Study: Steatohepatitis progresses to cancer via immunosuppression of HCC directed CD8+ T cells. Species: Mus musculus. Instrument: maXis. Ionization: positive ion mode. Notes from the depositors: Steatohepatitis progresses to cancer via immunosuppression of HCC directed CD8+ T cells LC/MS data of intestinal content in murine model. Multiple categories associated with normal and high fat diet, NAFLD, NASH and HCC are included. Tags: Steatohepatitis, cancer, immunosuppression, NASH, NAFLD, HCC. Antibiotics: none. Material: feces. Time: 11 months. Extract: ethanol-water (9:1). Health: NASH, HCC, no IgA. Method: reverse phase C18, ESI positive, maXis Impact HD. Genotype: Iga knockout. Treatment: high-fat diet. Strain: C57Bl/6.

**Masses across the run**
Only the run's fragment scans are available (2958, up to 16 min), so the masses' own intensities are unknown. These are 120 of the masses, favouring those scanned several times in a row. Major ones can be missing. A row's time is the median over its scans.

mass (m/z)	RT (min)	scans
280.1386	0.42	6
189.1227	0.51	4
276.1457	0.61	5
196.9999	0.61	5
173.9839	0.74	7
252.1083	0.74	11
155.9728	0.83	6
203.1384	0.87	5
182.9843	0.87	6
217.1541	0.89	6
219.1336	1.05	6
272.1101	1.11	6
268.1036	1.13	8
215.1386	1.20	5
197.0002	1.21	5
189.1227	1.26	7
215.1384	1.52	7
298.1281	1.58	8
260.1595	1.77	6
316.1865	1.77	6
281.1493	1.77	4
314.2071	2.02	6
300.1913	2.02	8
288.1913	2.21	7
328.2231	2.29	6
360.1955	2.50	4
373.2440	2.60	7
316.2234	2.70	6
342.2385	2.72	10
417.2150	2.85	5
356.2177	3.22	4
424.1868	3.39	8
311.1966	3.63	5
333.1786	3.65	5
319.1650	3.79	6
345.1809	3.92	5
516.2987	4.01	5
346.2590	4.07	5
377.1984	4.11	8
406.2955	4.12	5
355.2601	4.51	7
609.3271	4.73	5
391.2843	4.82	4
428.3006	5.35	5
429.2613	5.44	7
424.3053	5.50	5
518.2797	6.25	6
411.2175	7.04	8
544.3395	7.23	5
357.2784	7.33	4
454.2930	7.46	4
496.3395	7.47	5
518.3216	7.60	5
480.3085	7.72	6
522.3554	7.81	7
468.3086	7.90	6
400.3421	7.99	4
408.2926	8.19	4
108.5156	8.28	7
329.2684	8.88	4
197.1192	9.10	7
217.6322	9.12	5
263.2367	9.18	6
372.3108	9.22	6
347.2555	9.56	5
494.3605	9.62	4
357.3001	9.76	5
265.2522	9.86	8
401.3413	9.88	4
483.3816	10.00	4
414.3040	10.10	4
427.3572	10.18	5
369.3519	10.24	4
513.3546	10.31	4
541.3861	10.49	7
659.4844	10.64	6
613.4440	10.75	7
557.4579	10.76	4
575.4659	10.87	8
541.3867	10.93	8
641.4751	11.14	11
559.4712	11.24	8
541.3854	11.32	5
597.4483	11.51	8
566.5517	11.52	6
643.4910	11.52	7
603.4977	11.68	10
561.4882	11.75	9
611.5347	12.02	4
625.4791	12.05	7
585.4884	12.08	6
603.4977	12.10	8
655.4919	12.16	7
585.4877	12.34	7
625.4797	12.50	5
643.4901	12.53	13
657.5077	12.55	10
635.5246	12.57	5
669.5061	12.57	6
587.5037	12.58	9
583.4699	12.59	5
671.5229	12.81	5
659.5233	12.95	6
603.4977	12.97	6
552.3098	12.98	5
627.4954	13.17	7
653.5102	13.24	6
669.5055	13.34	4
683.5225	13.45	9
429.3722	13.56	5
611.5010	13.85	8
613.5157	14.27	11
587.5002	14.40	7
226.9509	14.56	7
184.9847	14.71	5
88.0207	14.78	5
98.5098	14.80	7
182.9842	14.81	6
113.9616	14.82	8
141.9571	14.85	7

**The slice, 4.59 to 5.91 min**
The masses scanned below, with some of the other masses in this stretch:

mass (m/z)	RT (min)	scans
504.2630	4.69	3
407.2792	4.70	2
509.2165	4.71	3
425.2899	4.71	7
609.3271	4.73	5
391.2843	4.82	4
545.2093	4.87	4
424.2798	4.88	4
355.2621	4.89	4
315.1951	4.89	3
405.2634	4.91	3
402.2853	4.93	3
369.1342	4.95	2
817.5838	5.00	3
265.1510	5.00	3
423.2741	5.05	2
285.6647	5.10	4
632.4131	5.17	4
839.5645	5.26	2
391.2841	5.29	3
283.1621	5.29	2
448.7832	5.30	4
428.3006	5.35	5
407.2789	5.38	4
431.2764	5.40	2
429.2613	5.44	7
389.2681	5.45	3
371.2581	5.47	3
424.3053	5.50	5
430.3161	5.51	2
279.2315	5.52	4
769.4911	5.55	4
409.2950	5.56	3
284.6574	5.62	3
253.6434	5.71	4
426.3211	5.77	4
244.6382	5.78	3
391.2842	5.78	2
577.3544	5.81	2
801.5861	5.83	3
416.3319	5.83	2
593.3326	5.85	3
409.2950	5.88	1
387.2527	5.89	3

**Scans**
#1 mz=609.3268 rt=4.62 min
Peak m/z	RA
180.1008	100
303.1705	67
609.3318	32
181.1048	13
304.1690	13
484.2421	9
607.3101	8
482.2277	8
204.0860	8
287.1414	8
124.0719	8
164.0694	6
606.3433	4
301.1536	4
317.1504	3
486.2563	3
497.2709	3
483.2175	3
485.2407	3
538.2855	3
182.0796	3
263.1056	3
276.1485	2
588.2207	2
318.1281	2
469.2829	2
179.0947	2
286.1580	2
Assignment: C33H45N4O7+; most likely C33H44N4O7 as [M+H]+. No structure assigned. Class: Tetrapyrroles and derivatives.
Assigned peaks:
  609.3318 precursor
  484.2421 C26H34N3O6+
  482.2277 C26H32N3O6+
  304.1690 C21H22NO+
  303.1705 C17H23N2O3+
  301.1536 C17H21N2O3+
  287.1414 C21H19O+
  204.0860 C8H14NO5+
  180.1008 C10H14NO2+
  164.0694 C9H10NO2+

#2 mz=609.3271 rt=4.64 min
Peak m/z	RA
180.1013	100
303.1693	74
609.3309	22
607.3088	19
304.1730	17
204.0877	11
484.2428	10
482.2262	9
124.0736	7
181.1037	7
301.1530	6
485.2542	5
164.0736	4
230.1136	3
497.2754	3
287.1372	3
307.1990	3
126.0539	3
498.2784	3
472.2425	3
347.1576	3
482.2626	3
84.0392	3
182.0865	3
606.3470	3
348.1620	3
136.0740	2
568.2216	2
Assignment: C33H45N4O7+; most likely C33H44N4O7 as [M+H]+. No structure assigned. Class: Tetrapyrroles and derivatives.
Assigned peaks:
  609.3309 precursor
  484.2428 C26H34N3O6+
  482.2262 C26H32N3O6+
  303.1693 C17H23N2O3+
  301.1530 C17H21N2O3+
  204.0877 C11H12N2O2+•
  180.1013 C10H14NO2+

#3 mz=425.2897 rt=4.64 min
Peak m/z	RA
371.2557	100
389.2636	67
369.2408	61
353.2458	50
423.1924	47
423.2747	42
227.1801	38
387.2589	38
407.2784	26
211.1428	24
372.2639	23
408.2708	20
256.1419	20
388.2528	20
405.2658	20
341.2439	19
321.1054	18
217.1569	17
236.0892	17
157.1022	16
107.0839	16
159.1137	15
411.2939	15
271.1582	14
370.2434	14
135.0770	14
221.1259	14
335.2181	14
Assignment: C24H41O6+; most likely C24H40O6 as [M+H]+. No structure assigned.

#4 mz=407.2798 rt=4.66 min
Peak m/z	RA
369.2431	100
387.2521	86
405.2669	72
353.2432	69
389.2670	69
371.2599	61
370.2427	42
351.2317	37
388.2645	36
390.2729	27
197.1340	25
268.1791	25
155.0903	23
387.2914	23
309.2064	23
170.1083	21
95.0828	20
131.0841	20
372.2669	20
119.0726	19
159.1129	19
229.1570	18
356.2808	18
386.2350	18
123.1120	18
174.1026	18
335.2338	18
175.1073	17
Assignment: C24H39O5+; most likely C24H38O5 as [M+H]+. No structure assigned.

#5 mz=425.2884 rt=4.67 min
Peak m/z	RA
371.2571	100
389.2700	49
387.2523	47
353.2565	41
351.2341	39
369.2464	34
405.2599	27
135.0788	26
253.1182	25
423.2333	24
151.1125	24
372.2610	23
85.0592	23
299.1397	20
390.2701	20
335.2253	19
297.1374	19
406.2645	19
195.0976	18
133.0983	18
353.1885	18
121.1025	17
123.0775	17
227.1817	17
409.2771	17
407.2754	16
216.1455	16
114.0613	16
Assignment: Ion formula probably C24H41O6+. Much of the strong signal is not assigned to this ion.

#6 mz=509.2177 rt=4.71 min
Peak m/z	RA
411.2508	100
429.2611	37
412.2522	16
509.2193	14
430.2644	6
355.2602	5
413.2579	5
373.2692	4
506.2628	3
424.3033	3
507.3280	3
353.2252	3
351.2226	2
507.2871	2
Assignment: C24H38NaO8S+; most likely C24H38O8S as [M+Na]+. No structure assigned. This scan alone may not settle the call.
Assigned peaks:
  509.2193 precursor
  429.2611 C24H38NaO5+ loss of SO3
  411.2508 C24H36NaO4+ loss of H2O4S
  355.2602 C22H36NaO2+

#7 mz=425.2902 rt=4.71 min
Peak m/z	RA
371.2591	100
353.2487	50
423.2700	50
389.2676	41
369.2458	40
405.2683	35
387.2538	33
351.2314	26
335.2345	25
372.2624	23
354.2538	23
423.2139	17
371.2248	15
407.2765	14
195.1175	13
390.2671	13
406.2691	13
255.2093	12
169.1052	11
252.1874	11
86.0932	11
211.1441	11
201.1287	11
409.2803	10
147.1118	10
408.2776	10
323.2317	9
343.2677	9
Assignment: C24H41O6+; most likely C24H40O6 as [M+H]+. No structure assigned.

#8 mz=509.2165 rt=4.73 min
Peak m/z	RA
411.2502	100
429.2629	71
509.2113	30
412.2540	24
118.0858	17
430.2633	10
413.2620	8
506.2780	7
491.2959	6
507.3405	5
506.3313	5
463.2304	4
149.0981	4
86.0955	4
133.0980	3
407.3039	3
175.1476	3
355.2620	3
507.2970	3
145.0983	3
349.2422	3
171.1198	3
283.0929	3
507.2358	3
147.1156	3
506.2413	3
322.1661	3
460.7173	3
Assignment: The ion is C24H38NaO8S+. This scan alone may not settle the call.

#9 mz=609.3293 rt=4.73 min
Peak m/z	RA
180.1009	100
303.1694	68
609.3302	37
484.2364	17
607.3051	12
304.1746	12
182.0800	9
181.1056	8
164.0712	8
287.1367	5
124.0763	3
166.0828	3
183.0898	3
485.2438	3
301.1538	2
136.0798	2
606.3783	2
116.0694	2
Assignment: C33H45N4O7+; most likely C33H44N4O7 as [M+H]+. No structure assigned. Class: Tetrapyrroles and derivatives.
Assigned peaks:
  609.3302 precursor
  484.2364 C30H32N2O4+•
  303.1694 C17H23N2O3+
  287.1367 C16H19N2O3+
  182.0800 C9H12NO3+
  180.1009 C10H14NO2+

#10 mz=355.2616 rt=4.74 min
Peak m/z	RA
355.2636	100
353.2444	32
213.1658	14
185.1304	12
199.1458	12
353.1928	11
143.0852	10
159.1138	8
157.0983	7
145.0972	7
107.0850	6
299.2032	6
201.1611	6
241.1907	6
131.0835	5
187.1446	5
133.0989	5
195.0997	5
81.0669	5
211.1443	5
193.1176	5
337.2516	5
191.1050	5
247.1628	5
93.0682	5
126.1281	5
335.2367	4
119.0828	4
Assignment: The ion is C24H35O2+. Possibly formed in the source.

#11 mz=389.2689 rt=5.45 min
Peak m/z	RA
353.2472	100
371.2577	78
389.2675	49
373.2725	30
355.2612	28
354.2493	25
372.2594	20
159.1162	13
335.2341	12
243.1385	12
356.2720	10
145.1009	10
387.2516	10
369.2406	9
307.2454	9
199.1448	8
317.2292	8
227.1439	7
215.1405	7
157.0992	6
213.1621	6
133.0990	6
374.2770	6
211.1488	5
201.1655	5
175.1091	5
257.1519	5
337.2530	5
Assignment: The ion is C24H37O4+. Class: Steroids and steroid derivatives.
Assigned peaks:
  389.2675 precursor
  371.2577 C24H35O3+ loss of H2O
  353.2472 C24H33O2+ loss of 2 H2O
  335.2341 C24H31O+ loss of 3 H2O
  257.1519 C17H21O2+
  243.1385 C16H19O2+
  213.1621 C16H21+
  159.1162 C12H15+
  145.1009 C11H13+

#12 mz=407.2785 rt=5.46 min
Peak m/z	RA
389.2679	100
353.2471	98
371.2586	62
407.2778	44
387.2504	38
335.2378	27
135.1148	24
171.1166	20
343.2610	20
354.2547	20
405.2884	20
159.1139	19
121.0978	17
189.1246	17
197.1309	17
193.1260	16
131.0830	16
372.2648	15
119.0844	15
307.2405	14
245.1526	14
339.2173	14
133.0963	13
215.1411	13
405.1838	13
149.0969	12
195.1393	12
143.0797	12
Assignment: The ion is C24H39O5+. Class: Steroids and steroid derivatives.
Assigned peaks:
  407.2778 precursor
  389.2679 C24H37O4+ loss of H2O
  371.2586 C24H35O3+ loss of 2 H2O
  354.2547 C24H34O2+•
  353.2471 C24H33O2+ loss of 3 H2O
  343.2610 C23H35O2+ loss of CH2O2 + H2O
  339.2173 C19H31O5+ loss of C5H8
  307.2405 C23H31+
  245.1526 C16H21O2+
  215.1411 C15H19O+
  197.1309 C15H17+
  171.1166 C13H15+
  119.0844 C9H11+

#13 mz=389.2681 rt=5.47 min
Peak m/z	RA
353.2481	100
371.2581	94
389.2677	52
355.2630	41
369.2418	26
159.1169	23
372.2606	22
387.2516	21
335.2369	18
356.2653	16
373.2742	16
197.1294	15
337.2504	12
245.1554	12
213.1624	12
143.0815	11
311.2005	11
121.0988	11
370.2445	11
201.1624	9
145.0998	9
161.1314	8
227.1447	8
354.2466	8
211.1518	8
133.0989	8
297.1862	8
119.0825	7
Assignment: The ion is C24H37O4+. Class: Steroids and steroid derivatives.
Assigned peaks:
  389.2677 precursor
  371.2581 C24H35O3+ loss of H2O
  353.2481 C24H33O2+ loss of 2 H2O
  335.2369 C24H31O+ loss of 3 H2O
  311.2005 C21H27O2+
  213.1624 C16H21+
  201.1624 C15H21+
  161.1314 C12H17+
  159.1169 C12H15+
  145.0998 C11H13+

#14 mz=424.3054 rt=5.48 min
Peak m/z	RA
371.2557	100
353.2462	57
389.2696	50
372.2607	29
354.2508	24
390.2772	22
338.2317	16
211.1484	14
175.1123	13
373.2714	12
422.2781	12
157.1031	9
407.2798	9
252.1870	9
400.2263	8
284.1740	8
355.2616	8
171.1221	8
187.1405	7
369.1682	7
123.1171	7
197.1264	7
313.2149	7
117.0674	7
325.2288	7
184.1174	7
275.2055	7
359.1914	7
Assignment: C24H42NO5+; most likely C24H38O5 as [M+NH4]+. No structure assigned. Class: Steroids and steroid derivatives.
Assigned peaks:
  407.2798 C24H39O5+ loss of NH3
  390.2772 C24H38O4+•
  371.2557 C24H35O3+ loss of 2 H2O + NH3
  353.2462 C24H33O2+
  338.2317 C19H32NO4+ loss of C5H10O
  313.2149 C21H29O2+
  211.1484 C16H19+
  123.1171 C9H15+
Ranked candidates for C24H38O5 [M+NH4]+:
  0.35 3-alpha-7-beta-12-keto, CC(CCC(=O)O)C1CCC2C3C(O)CC4CC(O)CCC4(C)C3CC(=O)C12C
  0.17 7-Ketodeoxycholic acid, CC(CCC(=O)O)C1CCC2C3C(=O)CC4CC(O)CCC4(C)C3CC(O)C12C
  0.03 3alpha,9alpha-Dihydroxy-11-oxo-5beta-cholan-24-oic Acid, CC(CCC(=O)O)C1CCC2C3CCC4CC(O)CCC4(C)C3(O)C(=O)CC12C
  0.45 none of these

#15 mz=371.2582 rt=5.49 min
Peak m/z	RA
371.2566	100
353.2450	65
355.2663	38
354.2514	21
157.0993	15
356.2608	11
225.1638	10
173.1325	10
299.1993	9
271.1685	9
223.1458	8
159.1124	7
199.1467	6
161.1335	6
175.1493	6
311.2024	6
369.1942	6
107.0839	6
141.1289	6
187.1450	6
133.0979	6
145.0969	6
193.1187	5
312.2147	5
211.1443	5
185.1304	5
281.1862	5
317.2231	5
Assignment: Comes out with scan 14, and together they fit one molecule, C24H38O5, as [M+NH4]+ there and [M+H-2H2O]+ here. So this ion is probably C24H35O3+.
Assigned peaks:
  371.2566 precursor
  353.2450 C24H33O2+ loss of H2O
  299.1993 C20H27O2+ loss of C4H8O
  271.1685 C18H23O2+
  225.1638 C17H21+
  199.1467 C15H19+
  173.1325 C13H17+

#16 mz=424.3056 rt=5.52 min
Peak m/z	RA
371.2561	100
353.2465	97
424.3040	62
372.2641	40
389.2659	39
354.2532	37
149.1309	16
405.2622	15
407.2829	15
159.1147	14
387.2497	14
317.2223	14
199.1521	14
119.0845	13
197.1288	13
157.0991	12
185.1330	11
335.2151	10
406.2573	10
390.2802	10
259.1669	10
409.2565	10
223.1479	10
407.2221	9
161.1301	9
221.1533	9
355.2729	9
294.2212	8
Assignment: The ion is C24H42NO5+. Class: Steroids and steroid derivatives.
Assigned peaks:
  389.2659 C24H37O4+ loss of H2O + NH3
  372.2641 C24H36O3+•
  371.2561 C24H35O3+ loss of 2 H2O + NH3
  354.2532 C24H34O2+•
  353.2465 C24H33O2+
  294.2212 C21H28N+
  223.1479 C17H19+
  221.1533 C14H21O2+
  119.0845 C9H11+
Ranked candidates for C24H38O5 [M+NH4]+:
  0.26 3-alpha-7-beta-12-keto, CC(CCC(=O)O)C1CCC2C3C(O)CC4CC(O)CCC4(C)C3CC(=O)C12C
  0.12 7-Ketodeoxycholic acid, CC(CCC(=O)O)C1CCC2C3C(=O)CC4CC(O)CCC4(C)C3CC(O)C12C
  0.05 3-Dehydrocholic acid, CC(CCC(=O)O)C1CCC2C3C(O)CC4CC(=O)CCC4(C)C3CC(O)C12C
  0.04 3beta,7alpha,12alpha-Trihydroxychol-5-en-24-oic Acid, CC(CCC(=O)O)C1CCC2C3C(O)C=C4CC(O)CCC4(C)C3CC(O)C12C
  0.53 none of these

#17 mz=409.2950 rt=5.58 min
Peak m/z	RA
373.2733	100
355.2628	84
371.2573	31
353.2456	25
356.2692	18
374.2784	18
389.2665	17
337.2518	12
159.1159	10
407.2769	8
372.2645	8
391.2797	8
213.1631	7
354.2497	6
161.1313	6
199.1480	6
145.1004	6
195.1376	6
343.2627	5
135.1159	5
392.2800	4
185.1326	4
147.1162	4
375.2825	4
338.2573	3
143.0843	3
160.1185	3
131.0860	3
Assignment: The ion is C24H41O5+. Class: Steroids and steroid derivatives.
Assigned peaks:
  373.2733 C24H37O3+ loss of 2 H2O
  356.2692 C24H36O2+•
  355.2628 C24H35O2+ loss of 3 H2O
  343.2627 C23H35O2+
  337.2518 C24H33O+
  213.1631 C16H21+
  199.1480 C15H19+
  195.1376 C12H19O2+
  185.1326 C14H17+
  161.1313 C12H17+
  159.1159 C12H15+
  145.1004 C11H13+
  135.1159 C10H15+

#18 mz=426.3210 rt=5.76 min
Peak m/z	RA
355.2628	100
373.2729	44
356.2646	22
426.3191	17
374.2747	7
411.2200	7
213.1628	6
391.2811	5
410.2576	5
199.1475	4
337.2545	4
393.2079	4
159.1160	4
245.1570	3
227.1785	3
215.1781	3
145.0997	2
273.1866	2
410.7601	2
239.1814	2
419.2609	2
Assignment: Tentative: cholic acid (C24H40O5, [M+NH4]+), CC(CCC(=O)O)C1CCC2C3C(O)CC4CC(O)CCC4(C)C3CC(O)C12C, or a close isomer. (Lipids and lipid-like molecules > Steroids and steroid derivatives).
Assigned peaks:
  426.3191 precursor
  391.2811 C24H39O4+ loss of H2O + NH3
  373.2729 C24H37O3+ loss of 2 H2O + NH3
  355.2628 C24H35O2+
  227.1785 C17H23+
  213.1628 C16H21+
  199.1475 C15H19+
  159.1160 C12H15+
  145.0997 C11H13+

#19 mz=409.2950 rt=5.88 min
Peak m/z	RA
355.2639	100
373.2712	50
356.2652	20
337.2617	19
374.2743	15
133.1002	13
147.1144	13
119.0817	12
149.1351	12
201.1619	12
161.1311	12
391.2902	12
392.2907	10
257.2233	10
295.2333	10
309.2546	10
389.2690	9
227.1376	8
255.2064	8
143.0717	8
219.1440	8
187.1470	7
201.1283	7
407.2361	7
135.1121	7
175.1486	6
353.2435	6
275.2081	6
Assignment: The ion is C24H41O5+.
Assigned peaks:
  392.2907 C24H40O4+•
  373.2712 C24H37O3+ loss of 2 H2O
  355.2639 C24H35O2+ loss of 3 H2O
  201.1619 C15H21+
  187.1470 C14H19+
  161.1311 C12H17+
  133.1002 C10H13+
Ranked candidates for C24H40O5 [M+H]+:
  0.07 Muricholic acid, CC(CCC(=O)O)C1CCC2C3C(O)C(O)C4CC(O)CCC4(C)C3CCC12C
  0.05 3alpha,11beta,12beta-Trihydroxy-5beta-cholan-24-oic Acid, CC(CCC(=O)O)C1CCC2C3CCC4CC(O)CCC4(C)C3C(O)C(O)C12C
  0.03 cholic acid, CC(CCC(=O)O)C1CCC2C3C(O)CC4CC(O)CCC4(C)C3CC(O)C12C
  0.85 none of these

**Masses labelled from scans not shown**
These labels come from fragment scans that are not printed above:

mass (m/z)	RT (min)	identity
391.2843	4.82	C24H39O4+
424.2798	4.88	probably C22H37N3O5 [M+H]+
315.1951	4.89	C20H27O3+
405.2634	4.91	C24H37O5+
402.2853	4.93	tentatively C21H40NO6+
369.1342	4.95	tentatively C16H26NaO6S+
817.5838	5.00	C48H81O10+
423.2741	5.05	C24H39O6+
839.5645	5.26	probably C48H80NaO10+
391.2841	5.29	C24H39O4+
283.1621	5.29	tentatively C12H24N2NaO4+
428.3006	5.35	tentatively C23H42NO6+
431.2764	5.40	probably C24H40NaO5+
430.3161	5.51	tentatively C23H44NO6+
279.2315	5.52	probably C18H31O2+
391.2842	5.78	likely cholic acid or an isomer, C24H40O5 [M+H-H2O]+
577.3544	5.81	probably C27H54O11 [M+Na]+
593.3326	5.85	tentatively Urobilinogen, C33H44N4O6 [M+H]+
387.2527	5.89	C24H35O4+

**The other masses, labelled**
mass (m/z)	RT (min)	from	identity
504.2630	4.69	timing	probably [M+NH4]+ of the molecule that gives 509.2165 (C24H38O8S)
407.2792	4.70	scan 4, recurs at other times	probably C24H38O5 [M+H]+ (perhaps background, or a peak's tail)
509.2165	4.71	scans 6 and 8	probably C24H38O8S [M+Na]+
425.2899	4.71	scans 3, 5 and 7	probably C24H40O6 [M+H]+
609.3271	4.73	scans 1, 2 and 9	probably C33H44N4O7 [M+H]+
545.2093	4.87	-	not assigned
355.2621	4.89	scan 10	probably C24H35O2+
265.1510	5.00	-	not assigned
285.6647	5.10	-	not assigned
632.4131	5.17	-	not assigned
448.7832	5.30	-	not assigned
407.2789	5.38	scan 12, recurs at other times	C24H39O5+ (perhaps background, or a peak's tail)
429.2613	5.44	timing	probably [M+Na]+ of the molecule that gives 424.3053 (C24H38O5)
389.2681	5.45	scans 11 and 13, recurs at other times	C24H37O4+ (perhaps background, or a peak's tail)
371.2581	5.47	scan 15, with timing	probably [M+H-2H2O]+ of the molecule that gives 424.3053 (C24H38O5)
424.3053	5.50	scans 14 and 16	probably C24H38O5 [M+NH4]+
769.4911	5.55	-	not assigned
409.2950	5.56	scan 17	C24H41O5+
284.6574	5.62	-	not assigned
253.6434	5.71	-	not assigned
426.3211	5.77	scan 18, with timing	probably [M+NH4]+ of the molecule that gives 391.2842 (likely cholic acid or an isomer)
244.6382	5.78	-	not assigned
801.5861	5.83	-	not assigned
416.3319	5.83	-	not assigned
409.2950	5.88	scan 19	C24H41O5+

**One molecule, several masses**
- At 4.71 min, 2 masses probably come from one molecule, C24H38O8S: 509.2165 [M+Na]+ and 504.2630 [M+NH4]+.
- At 5.50 min, 3 masses probably come from one molecule, C24H38O5: 424.3053 [M+NH4]+, 429.2613 [M+Na]+ and 371.2581 [M+H-2H2O]+.
- At 5.78 min, 2 masses probably come from one molecule, likely cholic acid or an isomer (C24H40O5): 391.2842 [M+H-H2O]+ and 426.3211 [M+NH4]+.